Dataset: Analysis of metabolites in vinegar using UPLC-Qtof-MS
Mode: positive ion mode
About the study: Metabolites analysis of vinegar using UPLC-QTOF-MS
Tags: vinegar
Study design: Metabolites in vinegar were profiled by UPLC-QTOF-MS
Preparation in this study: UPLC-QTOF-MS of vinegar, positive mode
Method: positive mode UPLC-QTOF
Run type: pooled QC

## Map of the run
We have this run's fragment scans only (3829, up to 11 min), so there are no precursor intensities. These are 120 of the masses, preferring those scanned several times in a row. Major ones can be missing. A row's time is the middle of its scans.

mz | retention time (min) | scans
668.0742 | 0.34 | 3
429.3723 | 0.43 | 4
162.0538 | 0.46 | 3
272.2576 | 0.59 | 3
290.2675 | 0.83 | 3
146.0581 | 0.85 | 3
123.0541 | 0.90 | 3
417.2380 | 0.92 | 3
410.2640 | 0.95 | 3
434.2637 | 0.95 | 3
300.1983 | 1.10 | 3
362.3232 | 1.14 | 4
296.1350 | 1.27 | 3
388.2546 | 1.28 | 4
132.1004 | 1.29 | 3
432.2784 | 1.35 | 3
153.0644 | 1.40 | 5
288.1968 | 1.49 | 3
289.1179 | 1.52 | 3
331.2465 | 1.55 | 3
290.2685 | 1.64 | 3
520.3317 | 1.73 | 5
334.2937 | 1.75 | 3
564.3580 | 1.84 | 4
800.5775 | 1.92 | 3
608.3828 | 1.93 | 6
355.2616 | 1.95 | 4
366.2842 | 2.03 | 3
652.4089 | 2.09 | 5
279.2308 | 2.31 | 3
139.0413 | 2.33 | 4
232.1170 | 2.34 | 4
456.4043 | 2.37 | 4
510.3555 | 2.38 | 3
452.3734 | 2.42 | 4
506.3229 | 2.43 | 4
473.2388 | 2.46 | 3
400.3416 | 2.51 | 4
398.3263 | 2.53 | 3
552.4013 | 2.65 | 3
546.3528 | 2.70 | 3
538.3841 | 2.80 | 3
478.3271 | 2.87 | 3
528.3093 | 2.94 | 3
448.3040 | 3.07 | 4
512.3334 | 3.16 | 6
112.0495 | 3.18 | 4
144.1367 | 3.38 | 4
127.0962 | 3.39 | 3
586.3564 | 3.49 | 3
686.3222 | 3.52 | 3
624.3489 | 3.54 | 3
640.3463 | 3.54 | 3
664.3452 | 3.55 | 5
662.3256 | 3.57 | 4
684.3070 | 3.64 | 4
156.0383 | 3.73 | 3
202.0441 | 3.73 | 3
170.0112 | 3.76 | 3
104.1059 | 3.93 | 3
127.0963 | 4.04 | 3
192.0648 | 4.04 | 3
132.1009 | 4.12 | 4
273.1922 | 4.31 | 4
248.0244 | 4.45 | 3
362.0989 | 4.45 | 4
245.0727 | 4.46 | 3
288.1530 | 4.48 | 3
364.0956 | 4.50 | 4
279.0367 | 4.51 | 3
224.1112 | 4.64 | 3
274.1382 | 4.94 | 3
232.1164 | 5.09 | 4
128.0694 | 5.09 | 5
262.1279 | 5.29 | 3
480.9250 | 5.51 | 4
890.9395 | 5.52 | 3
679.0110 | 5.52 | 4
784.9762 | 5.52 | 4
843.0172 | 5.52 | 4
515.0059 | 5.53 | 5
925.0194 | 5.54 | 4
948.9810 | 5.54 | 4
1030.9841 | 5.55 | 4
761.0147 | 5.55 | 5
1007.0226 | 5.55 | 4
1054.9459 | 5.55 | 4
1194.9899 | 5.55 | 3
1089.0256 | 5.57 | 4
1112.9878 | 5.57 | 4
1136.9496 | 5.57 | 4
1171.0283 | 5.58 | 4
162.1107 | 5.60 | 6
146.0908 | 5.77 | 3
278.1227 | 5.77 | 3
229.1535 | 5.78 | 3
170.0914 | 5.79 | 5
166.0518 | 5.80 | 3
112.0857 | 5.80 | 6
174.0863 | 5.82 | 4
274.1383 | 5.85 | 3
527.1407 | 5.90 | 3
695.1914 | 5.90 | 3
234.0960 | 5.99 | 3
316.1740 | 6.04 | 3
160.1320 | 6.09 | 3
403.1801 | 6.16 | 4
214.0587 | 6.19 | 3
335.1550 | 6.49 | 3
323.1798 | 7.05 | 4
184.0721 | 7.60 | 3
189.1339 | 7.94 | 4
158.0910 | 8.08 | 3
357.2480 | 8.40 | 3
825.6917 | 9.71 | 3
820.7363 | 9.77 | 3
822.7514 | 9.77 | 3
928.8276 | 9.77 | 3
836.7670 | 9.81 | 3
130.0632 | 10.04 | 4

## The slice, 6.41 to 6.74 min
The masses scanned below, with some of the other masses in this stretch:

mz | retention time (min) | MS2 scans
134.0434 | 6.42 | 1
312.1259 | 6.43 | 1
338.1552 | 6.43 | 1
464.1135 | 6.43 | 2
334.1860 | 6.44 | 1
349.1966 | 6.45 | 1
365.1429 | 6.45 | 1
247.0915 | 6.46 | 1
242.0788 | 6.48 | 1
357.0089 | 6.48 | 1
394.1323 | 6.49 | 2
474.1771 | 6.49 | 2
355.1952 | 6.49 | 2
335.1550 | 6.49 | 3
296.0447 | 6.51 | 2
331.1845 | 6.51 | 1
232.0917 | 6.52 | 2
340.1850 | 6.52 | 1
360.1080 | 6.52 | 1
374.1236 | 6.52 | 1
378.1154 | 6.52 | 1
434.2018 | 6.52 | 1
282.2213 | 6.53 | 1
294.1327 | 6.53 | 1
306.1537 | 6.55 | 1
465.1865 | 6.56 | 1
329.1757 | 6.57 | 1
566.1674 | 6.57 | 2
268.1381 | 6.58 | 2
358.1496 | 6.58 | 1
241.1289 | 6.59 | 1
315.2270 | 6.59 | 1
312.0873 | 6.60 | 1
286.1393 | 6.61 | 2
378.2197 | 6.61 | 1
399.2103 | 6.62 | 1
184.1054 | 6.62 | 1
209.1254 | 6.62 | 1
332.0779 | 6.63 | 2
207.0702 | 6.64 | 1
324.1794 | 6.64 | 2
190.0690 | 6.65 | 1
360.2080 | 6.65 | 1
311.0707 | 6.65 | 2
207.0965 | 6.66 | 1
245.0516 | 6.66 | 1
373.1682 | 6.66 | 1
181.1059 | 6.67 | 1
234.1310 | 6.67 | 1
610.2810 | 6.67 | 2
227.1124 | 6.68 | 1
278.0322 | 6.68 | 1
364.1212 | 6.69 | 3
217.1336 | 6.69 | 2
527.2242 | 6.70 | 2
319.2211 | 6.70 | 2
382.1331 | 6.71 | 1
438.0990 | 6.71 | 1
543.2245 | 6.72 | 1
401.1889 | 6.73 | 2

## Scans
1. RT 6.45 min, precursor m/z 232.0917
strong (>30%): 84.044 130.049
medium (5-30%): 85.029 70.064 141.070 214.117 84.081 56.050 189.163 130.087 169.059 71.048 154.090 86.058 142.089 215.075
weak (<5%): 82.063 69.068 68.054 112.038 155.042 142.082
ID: Ion formula probably C8H14N3O5+.
Annotated peaks: m/z 56.050 C3H6N+; m/z 70.064 C4H8N+; m/z 82.063 C5H8N+; m/z 84.044 C4H6NO+; m/z 84.081 C5H10N+; m/z 85.029 C4H5O2+; m/z 86.058 C4H8NO+; m/z 130.049 C5H8NO3+; m/z 130.087 C6H12NO2+; m/z 169.059 C7H9N2O3+

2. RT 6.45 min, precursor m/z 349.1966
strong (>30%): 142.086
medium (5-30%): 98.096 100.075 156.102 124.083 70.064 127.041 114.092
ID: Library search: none. Tentative formulas, best first: C15H29N2O7+ 0.14. Fragments with one fitting formula: 114.092 C6H12NO+, 98.096 C6H12N+, 70.064 C4H8N+.

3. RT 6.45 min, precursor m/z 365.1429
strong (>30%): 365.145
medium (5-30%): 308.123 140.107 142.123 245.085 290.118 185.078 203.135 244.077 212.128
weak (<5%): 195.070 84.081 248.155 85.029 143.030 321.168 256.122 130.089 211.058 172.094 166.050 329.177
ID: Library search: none. No formula scored well. Losses from the precursor: C6H12O6 to 185.078. Fragments with one fitting formula: 85.029 C4H5O2+, 84.081 C5H10N+. Commonly read as 84.081 (lysine or pipecolate immonium), though other structures fit.

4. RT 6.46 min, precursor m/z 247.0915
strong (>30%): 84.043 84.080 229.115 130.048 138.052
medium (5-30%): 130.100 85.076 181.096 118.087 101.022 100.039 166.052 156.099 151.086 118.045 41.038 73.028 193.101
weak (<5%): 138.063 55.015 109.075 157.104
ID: Ion formula probably C9H15N2O6+. Class: Carboxylic acids and derivatives.
Candidates for C9H14N2O6 [M+H]+, with the chance of each: 0.22 succinylglutamine, NC(=O)CCC(NC(=O)CCC(=O)O)C(=O)O; 0.08 2-[(4-amino-4-oxobutanoyl)amino]pentanedioic acid, NC(=O)CCC(=O)NC(CCC(=O)O)C(=O)O; 0.05 2-[(2-acetamidoacetyl)amino]pentanedioic acid, CC(=O)NCC(=O)NC(CCC(=O)O)C(=O)O; 0.65 not listed
Annotated peaks: m/z 41.038 C3H5+; m/z 73.028 C3H5O2+; m/z 84.043 C4H6NO+; m/z 84.080 C5H10N+; m/z 85.076 C4H9N2+; m/z 100.039 C4H6NO2+; m/z 101.022 C4H5O3+; m/z 109.075 C6H9N2+; m/z 118.087 C5H12NO2+; m/z 130.048 C5H8NO3+; m/z 151.086 C8H11N2O+

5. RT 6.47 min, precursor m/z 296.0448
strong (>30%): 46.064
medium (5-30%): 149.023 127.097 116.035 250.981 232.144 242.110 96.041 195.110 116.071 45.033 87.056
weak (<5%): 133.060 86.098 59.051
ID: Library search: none. No formula scored well. Fragments with one fitting formula: 116.071 C5H10NO2+, 87.056 C3H7N2O+, 46.064 C2H8N+, 45.033 C2H5O+.

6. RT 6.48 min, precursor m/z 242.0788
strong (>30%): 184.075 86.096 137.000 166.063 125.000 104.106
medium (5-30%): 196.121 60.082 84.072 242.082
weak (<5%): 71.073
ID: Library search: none. No formula scored well. Fragments with one fitting formula: 104.106 C5H14NO+, 86.096 C5H12N+, 60.082 C3H10N+. Commonly read as 104.106 (choline), though other structures fit.

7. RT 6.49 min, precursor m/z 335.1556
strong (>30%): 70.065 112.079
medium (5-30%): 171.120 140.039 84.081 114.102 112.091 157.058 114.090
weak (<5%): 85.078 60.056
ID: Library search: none. No formula scored well. Fragments with one fitting formula: 84.081 C5H10N+, 70.065 C4H8N+. Commonly read as 84.081 (lysine or pipecolate immonium), 70.065 (proline immonium), though other structures fit.

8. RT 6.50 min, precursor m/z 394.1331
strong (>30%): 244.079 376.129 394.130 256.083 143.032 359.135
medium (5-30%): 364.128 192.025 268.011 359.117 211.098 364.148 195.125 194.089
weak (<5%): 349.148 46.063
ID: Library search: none. Tentative formulas, best first: C19H19F3N3O3+ 0.22.

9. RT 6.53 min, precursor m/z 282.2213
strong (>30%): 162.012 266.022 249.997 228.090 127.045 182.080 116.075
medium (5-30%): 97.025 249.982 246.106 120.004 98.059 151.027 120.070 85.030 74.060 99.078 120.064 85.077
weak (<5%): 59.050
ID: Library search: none. No formula scored well. Fragments with one fitting formula: 85.077 C4H9N2+, 74.060 C3H8NO+.

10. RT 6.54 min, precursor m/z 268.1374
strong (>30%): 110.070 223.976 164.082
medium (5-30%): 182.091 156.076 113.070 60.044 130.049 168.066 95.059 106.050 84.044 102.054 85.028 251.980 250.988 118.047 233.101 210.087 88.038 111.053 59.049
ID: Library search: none. No formula scored well. Losses from the precursor: H2O + NH3 to 233.101. Fragments with one fitting formula: 102.054 C4H8NO2+, 88.038 C3H6NO2+, 60.044 C2H6NO+, 59.049 C3H7O+.

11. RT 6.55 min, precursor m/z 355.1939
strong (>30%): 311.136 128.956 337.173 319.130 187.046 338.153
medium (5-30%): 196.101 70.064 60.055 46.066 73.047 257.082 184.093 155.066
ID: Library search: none. No formula scored well. Fragments with one fitting formula: 70.064 C4H8N+, 46.066 C2H8N+. Commonly read as 70.064 (proline immonium), though other structures fit.

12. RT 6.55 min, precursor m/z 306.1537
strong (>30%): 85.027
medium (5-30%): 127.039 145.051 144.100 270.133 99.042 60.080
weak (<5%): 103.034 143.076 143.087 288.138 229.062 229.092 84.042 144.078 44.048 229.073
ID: Likely the lipid CAR 6:1;O3 (C13H23NO7, [M+H]+).
Annotated peaks: m/z 60.080 C3H10N+; m/z 85.027 C4H5O2+; m/z 99.042 C5H7O2+; m/z 127.039 C6H7O3+; m/z 144.100 C7H14NO2+; m/z 270.133 C13H20NO5+

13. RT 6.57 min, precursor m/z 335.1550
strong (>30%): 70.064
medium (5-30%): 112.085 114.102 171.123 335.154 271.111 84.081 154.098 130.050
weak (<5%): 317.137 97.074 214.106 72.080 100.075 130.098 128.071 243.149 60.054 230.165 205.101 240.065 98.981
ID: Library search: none. No formula scored well. Fragments with one fitting formula: 84.081 C5H10N+, 70.064 C4H8N+. Commonly read as 70.064 (proline immonium), though other structures fit.

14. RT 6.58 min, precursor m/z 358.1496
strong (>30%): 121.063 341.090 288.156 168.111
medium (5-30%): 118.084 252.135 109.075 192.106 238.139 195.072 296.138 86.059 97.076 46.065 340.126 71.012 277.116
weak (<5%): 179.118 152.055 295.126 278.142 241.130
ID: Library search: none. No formula scored well. Fragments with one fitting formula: 118.084 C5H12NO2+, 86.059 C4H8NO+, 71.012 C3H3O2+, 46.065 C2H8N+.

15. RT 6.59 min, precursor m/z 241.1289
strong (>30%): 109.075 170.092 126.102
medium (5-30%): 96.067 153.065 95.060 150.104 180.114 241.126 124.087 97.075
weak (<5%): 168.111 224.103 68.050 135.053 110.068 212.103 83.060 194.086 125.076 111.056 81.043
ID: Neutral formula C10H16N4O3 ([M+H]+); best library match Anserine, SMILES C(=O)(O)C(Cc1cncn1C)N=C(O)CCN. No standard was run, so an isomer is possible. Compound class: Peptidomimetics.
Annotated peaks: m/z 68.050 C4H6N+; m/z 83.060 C4H7N2+; m/z 95.060 C5H7N2+; m/z 97.075 C5H9N2+; m/z 109.075 C6H9N2+; m/z 111.056 C5H7N2O+; m/z 124.087 C6H10N3+; m/z 126.102 C6H12N3+; m/z 135.053 C7H7N2O+; m/z 153.065 C7H9N2O2+; m/z 168.111 C8H14N3O+; m/z 170.092 C7H12N3O2+; m/z 180.114 C9H14N3O+; m/z 212.103 C9H14N3O3+; m/z 224.103 C10H14N3O3+; m/z 241.126 C10H17N4O3+ (precursor)

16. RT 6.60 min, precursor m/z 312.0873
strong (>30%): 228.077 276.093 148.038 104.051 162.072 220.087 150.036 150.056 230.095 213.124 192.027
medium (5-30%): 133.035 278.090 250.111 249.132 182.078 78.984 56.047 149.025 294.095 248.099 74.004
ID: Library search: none. No formula scored well. Losses from the precursor: C6H10O5 to 150.036.

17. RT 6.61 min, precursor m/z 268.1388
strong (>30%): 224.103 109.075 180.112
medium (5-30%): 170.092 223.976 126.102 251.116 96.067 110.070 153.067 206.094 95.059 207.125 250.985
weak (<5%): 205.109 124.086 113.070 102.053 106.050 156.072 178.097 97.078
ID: Ion formula C11H18N5O3+; adduct and structure open. This ion alone may not settle the call.
Annotated peaks: m/z 95.059 C5H7N2+; m/z 109.075 C6H9N2+; m/z 110.070 C5H8N3+; m/z 113.070 C5H9N2O+; m/z 124.086 C6H10N3+; m/z 126.102 C6H12N3+; m/z 170.092 C7H12N3O2+; m/z 180.112 C9H14N3O+; m/z 205.109 C10H13N4O+; m/z 207.125 C10H15N4O+; m/z 224.103 C10H14N3O3+

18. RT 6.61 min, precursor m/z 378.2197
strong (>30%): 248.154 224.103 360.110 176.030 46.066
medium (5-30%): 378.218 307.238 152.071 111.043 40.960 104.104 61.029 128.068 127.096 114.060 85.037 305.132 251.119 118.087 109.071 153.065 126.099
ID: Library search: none. No formula scored well. Fragments with one fitting formula: 118.087 C5H12NO2+, 61.029 C2H5O2+, 46.066 C2H8N+.

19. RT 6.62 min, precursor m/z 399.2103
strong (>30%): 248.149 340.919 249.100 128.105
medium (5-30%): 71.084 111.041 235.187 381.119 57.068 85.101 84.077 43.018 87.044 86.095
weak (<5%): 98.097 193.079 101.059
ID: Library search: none. No formula scored well. Fragments with one fitting formula: 87.044 C4H7O2+, 86.095 C5H12N+, 85.101 C6H13+, 71.084 C5H11+, 43.018 C2H3O+.

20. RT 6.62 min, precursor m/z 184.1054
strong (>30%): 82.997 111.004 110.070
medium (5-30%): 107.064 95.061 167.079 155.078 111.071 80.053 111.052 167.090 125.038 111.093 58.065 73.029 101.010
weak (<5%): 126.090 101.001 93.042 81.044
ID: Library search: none. No formula scored well. Losses from the precursor: NH3 to 167.079. Fragments with one fitting formula: 111.093 C6H11N2+, 73.029 C3H5O2+, 58.065 C3H8N+.

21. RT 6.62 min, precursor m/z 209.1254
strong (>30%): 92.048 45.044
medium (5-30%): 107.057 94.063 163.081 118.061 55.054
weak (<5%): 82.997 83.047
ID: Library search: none. Tentative formulas, best first: C11H17N2O2+ 0.14. Losses from the precursor: C3H9NO2 to 118.061. Fragments with one fitting formula: 55.054 C4H7+.

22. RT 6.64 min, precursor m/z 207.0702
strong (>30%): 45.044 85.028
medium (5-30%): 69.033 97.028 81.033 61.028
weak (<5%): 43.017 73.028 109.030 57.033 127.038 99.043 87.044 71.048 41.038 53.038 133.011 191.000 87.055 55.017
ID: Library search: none. Tentative formulas, best first: C5H11N4O5+ 0.09. Fragments with one fitting formula: 61.028 C2H5O2+.

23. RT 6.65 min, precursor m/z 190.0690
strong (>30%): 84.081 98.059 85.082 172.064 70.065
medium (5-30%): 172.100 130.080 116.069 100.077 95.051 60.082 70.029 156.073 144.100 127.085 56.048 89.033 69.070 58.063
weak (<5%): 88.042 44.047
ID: Ion formula probably C7H12NO5+. This ion alone may not settle the call.
Annotated peaks: m/z 56.048 C3H6N+; m/z 60.082 C3H10N+; m/z 69.070 C5H9+; m/z 70.029 C3H4NO+; m/z 70.065 C4H8N+; m/z 84.081 C5H10N+; m/z 98.059 C5H8NO+; m/z 100.077 C5H10NO+; m/z 116.069 C5H10NO2+

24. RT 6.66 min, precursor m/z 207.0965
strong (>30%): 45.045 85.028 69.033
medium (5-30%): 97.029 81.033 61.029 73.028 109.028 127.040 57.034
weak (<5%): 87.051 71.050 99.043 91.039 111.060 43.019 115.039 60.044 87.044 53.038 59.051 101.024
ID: Ion C7H15N2O5+, likely [M+H]+ of C7H14N2O5; structure open.
Candidates for C7H14N2O5 [M+H]+, with the chance of each: 0.07 NC=NC1OC(CO)C(O)C(O)C1O (in silico); 0.06 CN=NC1OC(CO)C(O)C(O)C1O (in silico); 0.87 not listed
Annotated peaks: m/z 57.034 C3H5O+; m/z 61.029 C2H5O2+; m/z 69.033 C4H5O+; m/z 71.050 C4H7O+; m/z 73.028 C3H5O2+; m/z 81.033 C5H5O+; m/z 85.028 C4H5O2+; m/z 97.029 C5H5O2+; m/z 109.028 C6H5O2+; m/z 127.040 C6H7O3+

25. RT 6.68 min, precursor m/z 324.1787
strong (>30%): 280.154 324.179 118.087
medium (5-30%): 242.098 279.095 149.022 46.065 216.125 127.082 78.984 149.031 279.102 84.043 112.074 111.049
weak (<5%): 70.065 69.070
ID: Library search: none. No formula scored well. Fragments with one fitting formula: 118.087 C5H12NO2+, 46.065 C2H8N+.

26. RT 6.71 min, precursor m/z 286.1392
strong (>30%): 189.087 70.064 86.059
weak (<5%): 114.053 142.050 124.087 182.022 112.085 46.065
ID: Likely O=C(O)CNC(=O)C1CC(O)CN1C(=O)C1CCCN1 or a close isomer (C12H19N3O5, [M+H]+). Class: Carboxylic acids and derivatives.
Annotated peaks: m/z 70.064 C4H8N+; m/z 86.059 C4H8NO+; m/z 114.053 C5H8NO2+; m/z 142.050 C6H8NO3+; m/z 189.087 C7H13N2O4+

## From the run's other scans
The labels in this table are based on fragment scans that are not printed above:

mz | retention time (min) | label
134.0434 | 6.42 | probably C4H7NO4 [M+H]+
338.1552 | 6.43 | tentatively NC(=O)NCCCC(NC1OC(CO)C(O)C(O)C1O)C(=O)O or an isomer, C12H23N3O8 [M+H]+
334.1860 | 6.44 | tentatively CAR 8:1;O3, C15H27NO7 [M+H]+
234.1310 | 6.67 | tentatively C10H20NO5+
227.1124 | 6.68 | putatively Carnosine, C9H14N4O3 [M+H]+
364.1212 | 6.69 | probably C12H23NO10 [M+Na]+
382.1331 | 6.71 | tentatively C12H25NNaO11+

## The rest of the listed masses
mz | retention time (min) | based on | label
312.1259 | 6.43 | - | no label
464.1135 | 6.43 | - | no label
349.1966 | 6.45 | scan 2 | no label
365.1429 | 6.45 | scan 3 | no label
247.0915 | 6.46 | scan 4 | tentatively C9H15N2O6+
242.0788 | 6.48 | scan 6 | no label
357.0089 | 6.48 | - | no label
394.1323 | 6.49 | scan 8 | no label
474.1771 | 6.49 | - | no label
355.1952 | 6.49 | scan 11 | no label
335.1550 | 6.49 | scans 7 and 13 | no label
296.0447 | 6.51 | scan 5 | no label
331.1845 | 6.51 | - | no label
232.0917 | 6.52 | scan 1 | tentatively C8H14N3O5+
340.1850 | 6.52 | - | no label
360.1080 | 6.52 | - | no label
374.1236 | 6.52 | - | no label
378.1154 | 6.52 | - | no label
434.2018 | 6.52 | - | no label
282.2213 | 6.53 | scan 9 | no label
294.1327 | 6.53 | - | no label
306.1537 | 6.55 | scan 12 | likely CAR 6:1;O3, C13H23NO7 [M+H]+
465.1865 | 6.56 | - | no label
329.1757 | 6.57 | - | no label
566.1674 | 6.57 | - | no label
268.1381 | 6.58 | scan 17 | probably C11H18N5O3+
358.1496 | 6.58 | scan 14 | no label
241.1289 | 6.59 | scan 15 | putatively Anserine, C10H16N4O3 [M+H]+
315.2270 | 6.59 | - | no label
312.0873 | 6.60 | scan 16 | no label
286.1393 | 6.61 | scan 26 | likely O=C(O)CNC(=O)C1CC(O)CN1C(=O)C1CCCN1 or an isomer, C12H19N3O5 [M+H]+
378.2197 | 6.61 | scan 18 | no label
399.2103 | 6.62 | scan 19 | no label
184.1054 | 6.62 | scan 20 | no label
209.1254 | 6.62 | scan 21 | no label
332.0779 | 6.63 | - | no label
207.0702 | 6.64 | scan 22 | no label
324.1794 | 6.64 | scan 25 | no label
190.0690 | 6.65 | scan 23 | tentatively C7H12NO5+
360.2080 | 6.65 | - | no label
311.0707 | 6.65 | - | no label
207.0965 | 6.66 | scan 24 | probably C7H14N2O5 [M+H]+
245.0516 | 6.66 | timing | probably [M+K]+ of the molecule that gives 207.0965 (C7H14N2O5)
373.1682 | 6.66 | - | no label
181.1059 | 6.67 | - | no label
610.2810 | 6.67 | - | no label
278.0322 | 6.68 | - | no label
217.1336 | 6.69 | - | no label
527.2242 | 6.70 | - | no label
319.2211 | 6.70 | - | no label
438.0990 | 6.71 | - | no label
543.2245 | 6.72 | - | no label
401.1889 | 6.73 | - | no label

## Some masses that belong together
- At 6.66 min, 2 masses probably come from one molecule, C7H14N2O5: 207.0965 [M+H]+ and 245.0516 [M+K]+.